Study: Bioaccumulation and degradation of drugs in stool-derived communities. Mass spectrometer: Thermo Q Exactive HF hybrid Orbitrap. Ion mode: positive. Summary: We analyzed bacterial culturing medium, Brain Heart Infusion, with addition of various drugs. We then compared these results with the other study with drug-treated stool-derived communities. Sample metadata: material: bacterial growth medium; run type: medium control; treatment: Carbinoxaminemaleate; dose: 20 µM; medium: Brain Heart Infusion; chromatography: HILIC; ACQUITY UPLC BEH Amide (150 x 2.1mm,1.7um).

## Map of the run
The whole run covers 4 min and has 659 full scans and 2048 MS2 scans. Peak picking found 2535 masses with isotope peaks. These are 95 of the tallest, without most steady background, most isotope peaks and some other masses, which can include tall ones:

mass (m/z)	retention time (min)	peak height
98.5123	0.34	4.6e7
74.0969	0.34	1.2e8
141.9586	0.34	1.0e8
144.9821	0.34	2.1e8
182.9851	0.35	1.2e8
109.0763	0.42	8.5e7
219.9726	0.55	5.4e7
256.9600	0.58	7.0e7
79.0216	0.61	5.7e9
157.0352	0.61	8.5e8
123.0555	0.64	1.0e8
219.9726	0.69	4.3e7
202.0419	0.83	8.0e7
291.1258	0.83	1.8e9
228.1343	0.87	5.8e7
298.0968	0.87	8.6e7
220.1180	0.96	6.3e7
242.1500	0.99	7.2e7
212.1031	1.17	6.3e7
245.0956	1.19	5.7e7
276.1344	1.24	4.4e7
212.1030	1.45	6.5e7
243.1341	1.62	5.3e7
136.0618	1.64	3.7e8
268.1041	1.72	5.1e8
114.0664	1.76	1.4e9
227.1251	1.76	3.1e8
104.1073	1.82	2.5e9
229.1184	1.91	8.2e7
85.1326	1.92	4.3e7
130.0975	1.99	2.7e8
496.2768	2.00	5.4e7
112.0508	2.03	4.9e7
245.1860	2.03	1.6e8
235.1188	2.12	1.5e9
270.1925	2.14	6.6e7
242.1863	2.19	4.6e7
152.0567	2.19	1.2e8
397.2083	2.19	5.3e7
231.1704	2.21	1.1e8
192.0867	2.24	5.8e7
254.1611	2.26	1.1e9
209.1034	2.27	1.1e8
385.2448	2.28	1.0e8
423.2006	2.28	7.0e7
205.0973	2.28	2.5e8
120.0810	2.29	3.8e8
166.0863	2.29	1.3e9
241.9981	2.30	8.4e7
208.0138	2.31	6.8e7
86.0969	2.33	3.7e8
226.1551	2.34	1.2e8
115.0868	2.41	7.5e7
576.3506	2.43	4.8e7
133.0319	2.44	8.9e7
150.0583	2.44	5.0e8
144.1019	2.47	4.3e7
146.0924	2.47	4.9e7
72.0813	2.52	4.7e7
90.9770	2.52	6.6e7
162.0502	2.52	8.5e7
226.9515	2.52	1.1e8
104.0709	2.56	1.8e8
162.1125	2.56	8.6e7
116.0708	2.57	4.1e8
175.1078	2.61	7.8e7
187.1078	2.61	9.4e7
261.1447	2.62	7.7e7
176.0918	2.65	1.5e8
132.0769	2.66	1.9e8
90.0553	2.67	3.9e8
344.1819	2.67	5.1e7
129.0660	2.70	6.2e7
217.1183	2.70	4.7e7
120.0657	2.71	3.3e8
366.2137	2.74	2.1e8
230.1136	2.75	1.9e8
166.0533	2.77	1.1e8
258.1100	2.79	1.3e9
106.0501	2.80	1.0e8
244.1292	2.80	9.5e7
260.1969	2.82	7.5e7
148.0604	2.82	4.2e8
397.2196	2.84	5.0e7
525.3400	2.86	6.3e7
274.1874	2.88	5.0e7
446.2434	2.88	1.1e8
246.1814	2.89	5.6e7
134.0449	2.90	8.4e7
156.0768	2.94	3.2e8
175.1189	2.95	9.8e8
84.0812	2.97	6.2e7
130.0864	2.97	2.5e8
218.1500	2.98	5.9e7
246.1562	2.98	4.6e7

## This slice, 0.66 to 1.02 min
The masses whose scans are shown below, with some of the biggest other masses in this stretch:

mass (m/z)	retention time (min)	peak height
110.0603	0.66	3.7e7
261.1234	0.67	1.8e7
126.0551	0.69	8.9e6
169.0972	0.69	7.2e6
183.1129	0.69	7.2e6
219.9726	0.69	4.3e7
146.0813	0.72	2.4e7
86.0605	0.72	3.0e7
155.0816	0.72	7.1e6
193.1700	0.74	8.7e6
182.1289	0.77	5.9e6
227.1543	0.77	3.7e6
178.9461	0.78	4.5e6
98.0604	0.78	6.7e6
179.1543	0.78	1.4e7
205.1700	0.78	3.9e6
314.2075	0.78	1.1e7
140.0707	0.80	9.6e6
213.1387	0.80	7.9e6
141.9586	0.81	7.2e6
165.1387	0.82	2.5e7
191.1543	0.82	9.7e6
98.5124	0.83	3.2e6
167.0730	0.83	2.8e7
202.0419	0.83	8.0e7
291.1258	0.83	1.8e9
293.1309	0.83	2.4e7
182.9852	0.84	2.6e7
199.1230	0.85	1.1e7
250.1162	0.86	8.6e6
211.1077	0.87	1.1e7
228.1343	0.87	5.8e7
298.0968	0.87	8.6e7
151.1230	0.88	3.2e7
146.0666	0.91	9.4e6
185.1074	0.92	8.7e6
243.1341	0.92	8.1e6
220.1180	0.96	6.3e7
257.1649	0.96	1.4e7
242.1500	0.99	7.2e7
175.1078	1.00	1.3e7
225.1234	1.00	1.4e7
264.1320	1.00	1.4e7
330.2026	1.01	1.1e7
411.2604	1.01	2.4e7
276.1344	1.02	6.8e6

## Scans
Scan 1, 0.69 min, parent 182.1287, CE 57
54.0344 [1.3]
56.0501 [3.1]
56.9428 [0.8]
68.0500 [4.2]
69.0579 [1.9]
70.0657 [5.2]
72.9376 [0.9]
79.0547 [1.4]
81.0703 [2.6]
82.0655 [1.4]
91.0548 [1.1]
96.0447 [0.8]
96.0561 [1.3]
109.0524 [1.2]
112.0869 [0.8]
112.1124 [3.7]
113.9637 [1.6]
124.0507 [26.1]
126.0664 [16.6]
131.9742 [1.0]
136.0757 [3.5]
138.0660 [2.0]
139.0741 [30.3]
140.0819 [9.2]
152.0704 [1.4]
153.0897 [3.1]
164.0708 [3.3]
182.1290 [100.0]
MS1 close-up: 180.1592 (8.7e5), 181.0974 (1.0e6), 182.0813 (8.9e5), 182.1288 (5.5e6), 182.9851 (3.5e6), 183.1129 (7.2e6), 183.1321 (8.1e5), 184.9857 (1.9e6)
Ion C9H16N3O+, likely [M+H]+ of C9H15N3O; structure open.
Assigned peaks:
182.1290 = precursor
153.0897 = C7H11N3O+•
140.0819 = C6H10N3O+ (loss of C3H6)
139.0741 = C6H9N3O+•
138.0660 = C6H8N3O+ (loss of C3H8)
136.0757 = C8H10NO+ (loss of CH6N2)
126.0664 = C5H8N3O+ (loss of C4H8)
124.0507 = C5H6N3O+ (loss of C4H10)
112.1124 = C7H14N+ (loss of C2H2N2O)
96.0561 = C4H6N3+ (loss of C5H10O)
82.0655 = C5H8N+
81.0703 = C6H9+
79.0547 = C6H7+
70.0657 = C4H8N+
68.0500 = C4H6N+
56.0501 = C3H6N+
54.0344 = C3H4N+

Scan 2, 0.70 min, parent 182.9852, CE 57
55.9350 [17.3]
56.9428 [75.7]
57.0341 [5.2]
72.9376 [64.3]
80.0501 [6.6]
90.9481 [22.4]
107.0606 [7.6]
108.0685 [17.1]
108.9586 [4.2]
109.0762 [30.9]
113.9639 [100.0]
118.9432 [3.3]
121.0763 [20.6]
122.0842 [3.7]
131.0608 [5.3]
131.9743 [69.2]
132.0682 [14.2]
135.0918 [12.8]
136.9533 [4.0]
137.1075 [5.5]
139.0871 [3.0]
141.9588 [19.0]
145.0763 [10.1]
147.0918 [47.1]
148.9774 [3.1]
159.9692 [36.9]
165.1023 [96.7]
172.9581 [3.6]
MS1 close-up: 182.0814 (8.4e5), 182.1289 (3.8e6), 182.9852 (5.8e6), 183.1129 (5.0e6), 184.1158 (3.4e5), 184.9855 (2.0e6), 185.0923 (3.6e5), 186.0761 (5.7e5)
Reads as inorganic or metal-containing ion.

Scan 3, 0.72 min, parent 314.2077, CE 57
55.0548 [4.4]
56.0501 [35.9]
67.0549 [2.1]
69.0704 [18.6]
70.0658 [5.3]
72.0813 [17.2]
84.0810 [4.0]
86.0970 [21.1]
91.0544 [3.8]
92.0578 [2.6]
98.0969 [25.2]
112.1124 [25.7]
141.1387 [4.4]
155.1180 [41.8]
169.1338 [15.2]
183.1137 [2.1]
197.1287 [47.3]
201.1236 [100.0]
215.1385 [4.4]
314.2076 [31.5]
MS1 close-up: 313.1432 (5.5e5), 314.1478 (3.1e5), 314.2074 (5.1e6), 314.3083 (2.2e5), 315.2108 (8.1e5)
Ion C15H28N3O4+, likely [M+H]+ of C15H27N3O4; structure open. Likely class: Carboxylic acids and derivatives.
Assigned peaks:
314.2076 = precursor
201.1236 = C9H17N2O3+
197.1287 = C10H17N2O2+
169.1338 = C9H17N2O+
155.1180 = C8H15N2O+
141.1387 = C8H17N2+
112.1124 = C7H14N+
98.0969 = C6H12N+
86.0970 = C5H12N+
84.0810 = C5H10N+
72.0813 = C4H10N+
70.0658 = C4H8N+
69.0704 = C5H9+
56.0501 = C3H6N+
55.0548 = C4H7+

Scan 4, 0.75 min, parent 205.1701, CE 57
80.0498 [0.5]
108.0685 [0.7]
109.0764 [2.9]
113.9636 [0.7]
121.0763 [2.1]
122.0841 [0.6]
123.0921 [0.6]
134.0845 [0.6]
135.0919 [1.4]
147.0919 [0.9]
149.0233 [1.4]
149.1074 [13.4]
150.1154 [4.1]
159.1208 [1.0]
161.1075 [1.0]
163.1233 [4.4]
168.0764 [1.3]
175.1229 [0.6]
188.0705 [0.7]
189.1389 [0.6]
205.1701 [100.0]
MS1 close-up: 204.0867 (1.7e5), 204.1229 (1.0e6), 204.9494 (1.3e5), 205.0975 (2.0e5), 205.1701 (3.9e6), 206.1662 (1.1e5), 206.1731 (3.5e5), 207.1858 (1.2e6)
Ion C13H21N2+, likely [M+H]+ of C13H20N2; structure open.
Assigned peaks:
205.1701 = precursor
189.1389 = C12H17N2+ (loss of CH4)
175.1229 = C11H15N2+ (loss of C2H6)
163.1233 = C10H15N2+ (loss of C3H6)
161.1075 = C10H13N2+ (loss of C3H8)
150.1154 = C9H14N2+•
149.1074 = C9H13N2+ (loss of C4H8)
147.0919 = C9H11N2+ (loss of C4H10)
135.0919 = C8H11N2+ (loss of C5H10)
123.0921 = C7H11N2+ (loss of C6H10)
121.0763 = C7H9N2+ (loss of C6H12)
109.0764 = C6H9N2+ (loss of C7H12)
80.0498 = C5H6N+

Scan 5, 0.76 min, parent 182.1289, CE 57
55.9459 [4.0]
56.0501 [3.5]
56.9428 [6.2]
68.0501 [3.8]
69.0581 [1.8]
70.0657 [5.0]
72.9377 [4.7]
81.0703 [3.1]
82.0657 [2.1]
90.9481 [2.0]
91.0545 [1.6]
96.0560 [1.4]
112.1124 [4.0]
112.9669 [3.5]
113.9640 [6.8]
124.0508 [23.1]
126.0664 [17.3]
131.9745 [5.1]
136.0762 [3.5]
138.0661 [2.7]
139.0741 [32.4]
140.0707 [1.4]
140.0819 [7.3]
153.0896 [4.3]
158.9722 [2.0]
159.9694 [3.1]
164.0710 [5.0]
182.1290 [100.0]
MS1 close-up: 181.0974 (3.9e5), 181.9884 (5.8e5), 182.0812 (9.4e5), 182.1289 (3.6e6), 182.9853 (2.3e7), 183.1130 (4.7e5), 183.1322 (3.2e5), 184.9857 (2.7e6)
Ion C9H16N3O+, likely [M+H]+ of C9H15N3O; structure open.
Assigned peaks:
182.1290 = precursor
153.0896 = C7H11N3O+•
140.0819 = C6H10N3O+ (loss of C3H6)
139.0741 = C6H9N3O+•
138.0661 = C6H8N3O+ (loss of C3H8)
136.0762 = C8H10NO+ (loss of CH6N2)
126.0664 = C5H8N3O+ (loss of C4H8)
124.0508 = C5H6N3O+ (loss of C4H10)
112.1124 = C7H14N+ (loss of C2H2N2O)
96.0560 = C4H6N3+ (loss of C5H10O)
91.0545 = C7H7+ (loss of C2H9N3O)
82.0657 = C5H8N+
81.0703 = C6H9+
70.0657 = C4H8N+
68.0501 = C4H6N+
56.0501 = C3H6N+

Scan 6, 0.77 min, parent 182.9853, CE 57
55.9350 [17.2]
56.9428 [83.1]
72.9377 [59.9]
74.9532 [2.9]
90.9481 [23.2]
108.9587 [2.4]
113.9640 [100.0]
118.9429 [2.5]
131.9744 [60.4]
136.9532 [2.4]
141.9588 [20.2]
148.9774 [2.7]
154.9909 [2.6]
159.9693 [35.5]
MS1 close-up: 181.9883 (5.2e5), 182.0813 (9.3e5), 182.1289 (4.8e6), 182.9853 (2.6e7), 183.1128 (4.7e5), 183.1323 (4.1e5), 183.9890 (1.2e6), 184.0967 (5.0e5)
Reads as inorganic or metal-containing ion.

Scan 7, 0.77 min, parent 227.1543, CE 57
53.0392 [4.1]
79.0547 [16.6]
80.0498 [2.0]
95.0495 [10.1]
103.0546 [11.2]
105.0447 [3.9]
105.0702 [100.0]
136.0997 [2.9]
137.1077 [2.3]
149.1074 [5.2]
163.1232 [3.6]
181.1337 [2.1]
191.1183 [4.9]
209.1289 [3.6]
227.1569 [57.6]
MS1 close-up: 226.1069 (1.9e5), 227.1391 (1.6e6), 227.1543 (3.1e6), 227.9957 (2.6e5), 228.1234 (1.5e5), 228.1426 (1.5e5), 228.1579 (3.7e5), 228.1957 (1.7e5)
Small ions: 149.1074 C9H13N2+, 105.0702 C8H9+, 103.0546 C8H7+, 79.0547 C6H7+.

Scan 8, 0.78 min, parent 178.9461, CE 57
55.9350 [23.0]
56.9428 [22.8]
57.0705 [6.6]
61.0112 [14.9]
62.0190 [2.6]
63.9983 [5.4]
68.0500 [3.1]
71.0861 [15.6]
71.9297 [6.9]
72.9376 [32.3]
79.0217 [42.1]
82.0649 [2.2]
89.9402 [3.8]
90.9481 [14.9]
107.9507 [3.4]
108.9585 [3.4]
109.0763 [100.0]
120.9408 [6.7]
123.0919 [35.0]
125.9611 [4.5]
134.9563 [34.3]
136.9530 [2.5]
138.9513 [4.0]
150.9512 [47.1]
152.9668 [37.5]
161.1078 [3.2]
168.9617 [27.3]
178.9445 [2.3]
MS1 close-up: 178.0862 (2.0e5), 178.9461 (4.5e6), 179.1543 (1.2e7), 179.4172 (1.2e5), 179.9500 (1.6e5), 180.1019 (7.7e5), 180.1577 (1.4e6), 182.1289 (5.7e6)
Reads as iron adduct ion (FeC3H7O3S+). The spectrum may be mixed.

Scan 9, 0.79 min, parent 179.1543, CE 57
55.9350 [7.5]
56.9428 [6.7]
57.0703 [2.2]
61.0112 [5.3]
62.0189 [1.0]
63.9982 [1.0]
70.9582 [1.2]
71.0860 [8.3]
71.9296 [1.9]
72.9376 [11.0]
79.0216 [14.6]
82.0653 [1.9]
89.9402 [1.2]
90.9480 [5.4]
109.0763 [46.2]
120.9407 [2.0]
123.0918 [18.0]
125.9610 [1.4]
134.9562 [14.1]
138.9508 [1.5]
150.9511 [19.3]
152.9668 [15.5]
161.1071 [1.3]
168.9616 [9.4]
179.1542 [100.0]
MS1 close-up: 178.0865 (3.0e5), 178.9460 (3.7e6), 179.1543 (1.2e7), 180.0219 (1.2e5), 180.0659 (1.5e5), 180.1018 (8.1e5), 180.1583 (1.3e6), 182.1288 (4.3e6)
Ion formula probably C11H19N2+.

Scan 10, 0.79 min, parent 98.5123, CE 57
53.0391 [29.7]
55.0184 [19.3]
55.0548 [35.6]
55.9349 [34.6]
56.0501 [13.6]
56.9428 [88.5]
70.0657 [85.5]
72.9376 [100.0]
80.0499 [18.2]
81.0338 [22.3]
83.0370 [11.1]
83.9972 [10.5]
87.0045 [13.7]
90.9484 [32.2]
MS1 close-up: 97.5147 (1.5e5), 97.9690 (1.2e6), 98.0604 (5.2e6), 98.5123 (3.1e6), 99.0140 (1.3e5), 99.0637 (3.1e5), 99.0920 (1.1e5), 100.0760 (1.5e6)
Unassigned. The spectrum may be mixed.

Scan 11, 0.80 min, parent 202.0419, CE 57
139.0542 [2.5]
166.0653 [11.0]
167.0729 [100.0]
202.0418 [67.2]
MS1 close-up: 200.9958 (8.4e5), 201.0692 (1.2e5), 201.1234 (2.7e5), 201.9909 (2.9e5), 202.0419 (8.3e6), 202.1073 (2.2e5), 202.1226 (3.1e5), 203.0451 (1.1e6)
Ion C12H9ClN+, likely [M+H]+ of C12H8ClN; structure open.
Assigned peaks:
202.0418 = precursor
167.0729 = C12H9N+•
166.0653 = C12H8N+ (loss of HCl)

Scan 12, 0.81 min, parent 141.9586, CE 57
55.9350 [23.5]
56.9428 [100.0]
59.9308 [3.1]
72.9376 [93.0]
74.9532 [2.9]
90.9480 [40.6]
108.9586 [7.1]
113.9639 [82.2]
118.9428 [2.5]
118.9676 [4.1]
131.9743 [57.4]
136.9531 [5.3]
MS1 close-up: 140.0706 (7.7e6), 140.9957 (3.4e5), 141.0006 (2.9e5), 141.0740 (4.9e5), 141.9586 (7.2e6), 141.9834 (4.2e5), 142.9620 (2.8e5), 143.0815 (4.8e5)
Reads as inorganic or metal-containing ion.

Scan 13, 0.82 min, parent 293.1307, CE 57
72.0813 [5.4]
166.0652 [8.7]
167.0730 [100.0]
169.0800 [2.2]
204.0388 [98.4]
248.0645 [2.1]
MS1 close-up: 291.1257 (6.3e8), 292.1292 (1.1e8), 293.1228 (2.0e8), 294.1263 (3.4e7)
Ion formula probably C18H22KO+. This ion alone may not settle the call. Much of the strong signal is not assigned to this ion. The spectrum may be mixed.

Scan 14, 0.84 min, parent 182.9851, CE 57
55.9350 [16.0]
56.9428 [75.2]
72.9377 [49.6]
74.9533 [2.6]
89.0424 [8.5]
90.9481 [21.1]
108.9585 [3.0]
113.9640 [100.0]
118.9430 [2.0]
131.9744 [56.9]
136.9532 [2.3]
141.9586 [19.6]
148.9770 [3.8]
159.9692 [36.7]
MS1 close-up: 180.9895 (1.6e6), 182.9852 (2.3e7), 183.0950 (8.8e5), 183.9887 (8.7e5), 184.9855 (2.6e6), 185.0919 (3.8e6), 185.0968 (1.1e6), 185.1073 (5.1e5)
Reads as inorganic or metal-containing ion.

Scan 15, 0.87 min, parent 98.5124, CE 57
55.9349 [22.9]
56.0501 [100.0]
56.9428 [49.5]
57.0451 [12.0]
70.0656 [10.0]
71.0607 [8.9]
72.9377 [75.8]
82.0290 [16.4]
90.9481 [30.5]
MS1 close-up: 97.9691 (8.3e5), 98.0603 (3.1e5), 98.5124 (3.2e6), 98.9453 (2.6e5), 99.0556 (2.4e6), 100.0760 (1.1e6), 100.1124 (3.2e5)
Unassigned.

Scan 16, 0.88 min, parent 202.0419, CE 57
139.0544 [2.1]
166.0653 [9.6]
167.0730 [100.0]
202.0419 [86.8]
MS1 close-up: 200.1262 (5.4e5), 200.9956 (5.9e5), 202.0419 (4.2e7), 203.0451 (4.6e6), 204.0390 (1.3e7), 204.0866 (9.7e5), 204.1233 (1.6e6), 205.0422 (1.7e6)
Ion C12H9ClN+, likely [M+H]+ of C12H8ClN; structure open.
Assigned peaks:
202.0419 = precursor
167.0730 = C12H9N+•
166.0653 = C12H8N+ (loss of HCl)

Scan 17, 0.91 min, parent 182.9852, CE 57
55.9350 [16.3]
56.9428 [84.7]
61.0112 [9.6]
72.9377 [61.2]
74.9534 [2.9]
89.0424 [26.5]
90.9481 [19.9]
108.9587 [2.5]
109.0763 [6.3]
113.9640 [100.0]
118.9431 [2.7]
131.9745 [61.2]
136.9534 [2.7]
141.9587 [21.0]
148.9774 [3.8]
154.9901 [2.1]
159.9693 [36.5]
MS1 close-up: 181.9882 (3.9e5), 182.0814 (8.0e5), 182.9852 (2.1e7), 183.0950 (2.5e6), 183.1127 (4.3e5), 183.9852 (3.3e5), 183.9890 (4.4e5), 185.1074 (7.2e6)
Reads as inorganic or metal-containing ion.

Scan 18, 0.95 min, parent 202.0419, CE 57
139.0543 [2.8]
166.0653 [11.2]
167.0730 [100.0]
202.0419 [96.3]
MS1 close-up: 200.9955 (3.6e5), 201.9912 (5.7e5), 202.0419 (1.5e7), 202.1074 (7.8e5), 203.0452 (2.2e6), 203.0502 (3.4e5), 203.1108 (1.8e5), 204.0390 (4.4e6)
Ion C12H9ClN+, likely [M+H]+ of C12H8ClN; structure open.
Assigned peaks:
202.0419 = precursor
167.0730 = C12H9N+•
166.0653 = C12H8N+ (loss of HCl)

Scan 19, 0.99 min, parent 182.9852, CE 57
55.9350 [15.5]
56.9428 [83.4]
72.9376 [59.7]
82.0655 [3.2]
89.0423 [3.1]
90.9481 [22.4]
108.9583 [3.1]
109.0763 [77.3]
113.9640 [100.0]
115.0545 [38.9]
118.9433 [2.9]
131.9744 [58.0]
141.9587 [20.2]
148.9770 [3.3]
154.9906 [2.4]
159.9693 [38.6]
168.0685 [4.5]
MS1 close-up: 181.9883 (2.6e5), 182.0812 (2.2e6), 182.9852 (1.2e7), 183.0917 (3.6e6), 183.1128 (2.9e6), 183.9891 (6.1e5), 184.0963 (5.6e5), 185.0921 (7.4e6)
Reads as inorganic or metal-containing ion.

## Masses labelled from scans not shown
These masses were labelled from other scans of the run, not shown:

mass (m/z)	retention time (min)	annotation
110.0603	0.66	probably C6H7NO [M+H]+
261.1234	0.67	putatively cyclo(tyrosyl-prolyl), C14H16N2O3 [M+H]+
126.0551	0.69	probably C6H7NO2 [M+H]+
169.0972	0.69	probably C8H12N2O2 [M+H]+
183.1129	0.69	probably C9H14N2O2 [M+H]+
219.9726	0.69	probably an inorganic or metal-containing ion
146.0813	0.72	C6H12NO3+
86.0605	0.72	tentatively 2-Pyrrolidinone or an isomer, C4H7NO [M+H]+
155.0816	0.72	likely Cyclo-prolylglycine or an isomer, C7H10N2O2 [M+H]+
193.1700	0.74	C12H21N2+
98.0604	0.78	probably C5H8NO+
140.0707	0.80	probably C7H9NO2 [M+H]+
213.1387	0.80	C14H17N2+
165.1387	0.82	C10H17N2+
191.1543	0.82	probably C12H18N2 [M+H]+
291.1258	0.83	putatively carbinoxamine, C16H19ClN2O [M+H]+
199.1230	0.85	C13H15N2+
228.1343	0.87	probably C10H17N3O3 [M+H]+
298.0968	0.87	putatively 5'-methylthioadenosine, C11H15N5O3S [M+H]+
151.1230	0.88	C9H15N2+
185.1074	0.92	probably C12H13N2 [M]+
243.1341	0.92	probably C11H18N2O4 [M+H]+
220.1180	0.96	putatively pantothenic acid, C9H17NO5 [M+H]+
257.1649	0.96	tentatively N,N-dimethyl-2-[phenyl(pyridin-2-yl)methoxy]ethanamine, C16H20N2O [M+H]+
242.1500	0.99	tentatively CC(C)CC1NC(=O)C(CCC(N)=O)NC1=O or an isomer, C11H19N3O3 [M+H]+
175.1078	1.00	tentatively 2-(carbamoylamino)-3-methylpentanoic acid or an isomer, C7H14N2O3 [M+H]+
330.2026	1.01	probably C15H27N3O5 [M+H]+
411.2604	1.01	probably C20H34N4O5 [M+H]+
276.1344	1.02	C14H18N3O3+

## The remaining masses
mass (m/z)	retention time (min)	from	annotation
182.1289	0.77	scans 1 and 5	probably C9H15N3O [M+H]+
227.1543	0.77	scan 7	not assigned
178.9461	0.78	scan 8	probably an iron adduct ion
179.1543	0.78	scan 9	tentatively C11H19N2+
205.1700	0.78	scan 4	probably C13H20N2 [M+H]+
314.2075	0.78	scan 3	probably C15H27N3O4 [M+H]+
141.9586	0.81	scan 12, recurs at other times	probably an inorganic or metal-containing ion (perhaps background, or a peak's tail)
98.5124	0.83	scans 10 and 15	not assigned
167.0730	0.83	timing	probably an in-source fragment of the molecule that gives 202.0419 (C12H8ClN)
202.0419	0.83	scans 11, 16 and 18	probably C12H8ClN [M+H]+
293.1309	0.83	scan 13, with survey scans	probably an isotope peak of 291.1258, and not the ion that its scan alone suggests
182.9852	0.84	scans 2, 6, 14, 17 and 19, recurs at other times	probably an inorganic or metal-containing ion (perhaps background, or a peak's tail)
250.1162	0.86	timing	probably [M+Na]+ of the molecule that gives 228.1343 (C10H17N3O3)
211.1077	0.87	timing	probably [M+H-NH3]+ of the molecule that gives 228.1343 (C10H17N3O3)
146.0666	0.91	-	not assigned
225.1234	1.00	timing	probably [M+H-NH3]+ of the molecule that gives 242.1500 (tentatively CC(C)CC1NC(=O)C(CCC(N)=O)NC1=O or an isomer)
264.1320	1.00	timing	probably [M+Na]+ of the molecule that gives 242.1500 (tentatively CC(C)CC1NC(=O)C(CCC(N)=O)NC1=O or an isomer)

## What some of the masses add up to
- At 0.83 min, 2 masses probably come from one molecule, C12H8ClN: 202.0419 [M+H]+ and 167.0730 fragment.
- At 0.87 min, 3 masses probably come from one molecule, C10H17N3O3: 228.1343 [M+H]+, 250.1162 [M+Na]+ and 211.1077 [M+H-NH3]+.
- At 0.99 min, 3 masses probably come from one molecule, tentatively CC(C)CC1NC(=O)C(CCC(N)=O)NC1=O or an isomer (C11H19N3O3): 242.1500 [M+H]+, 264.1320 [M+Na]+ and 225.1234 [M+H-NH3]+.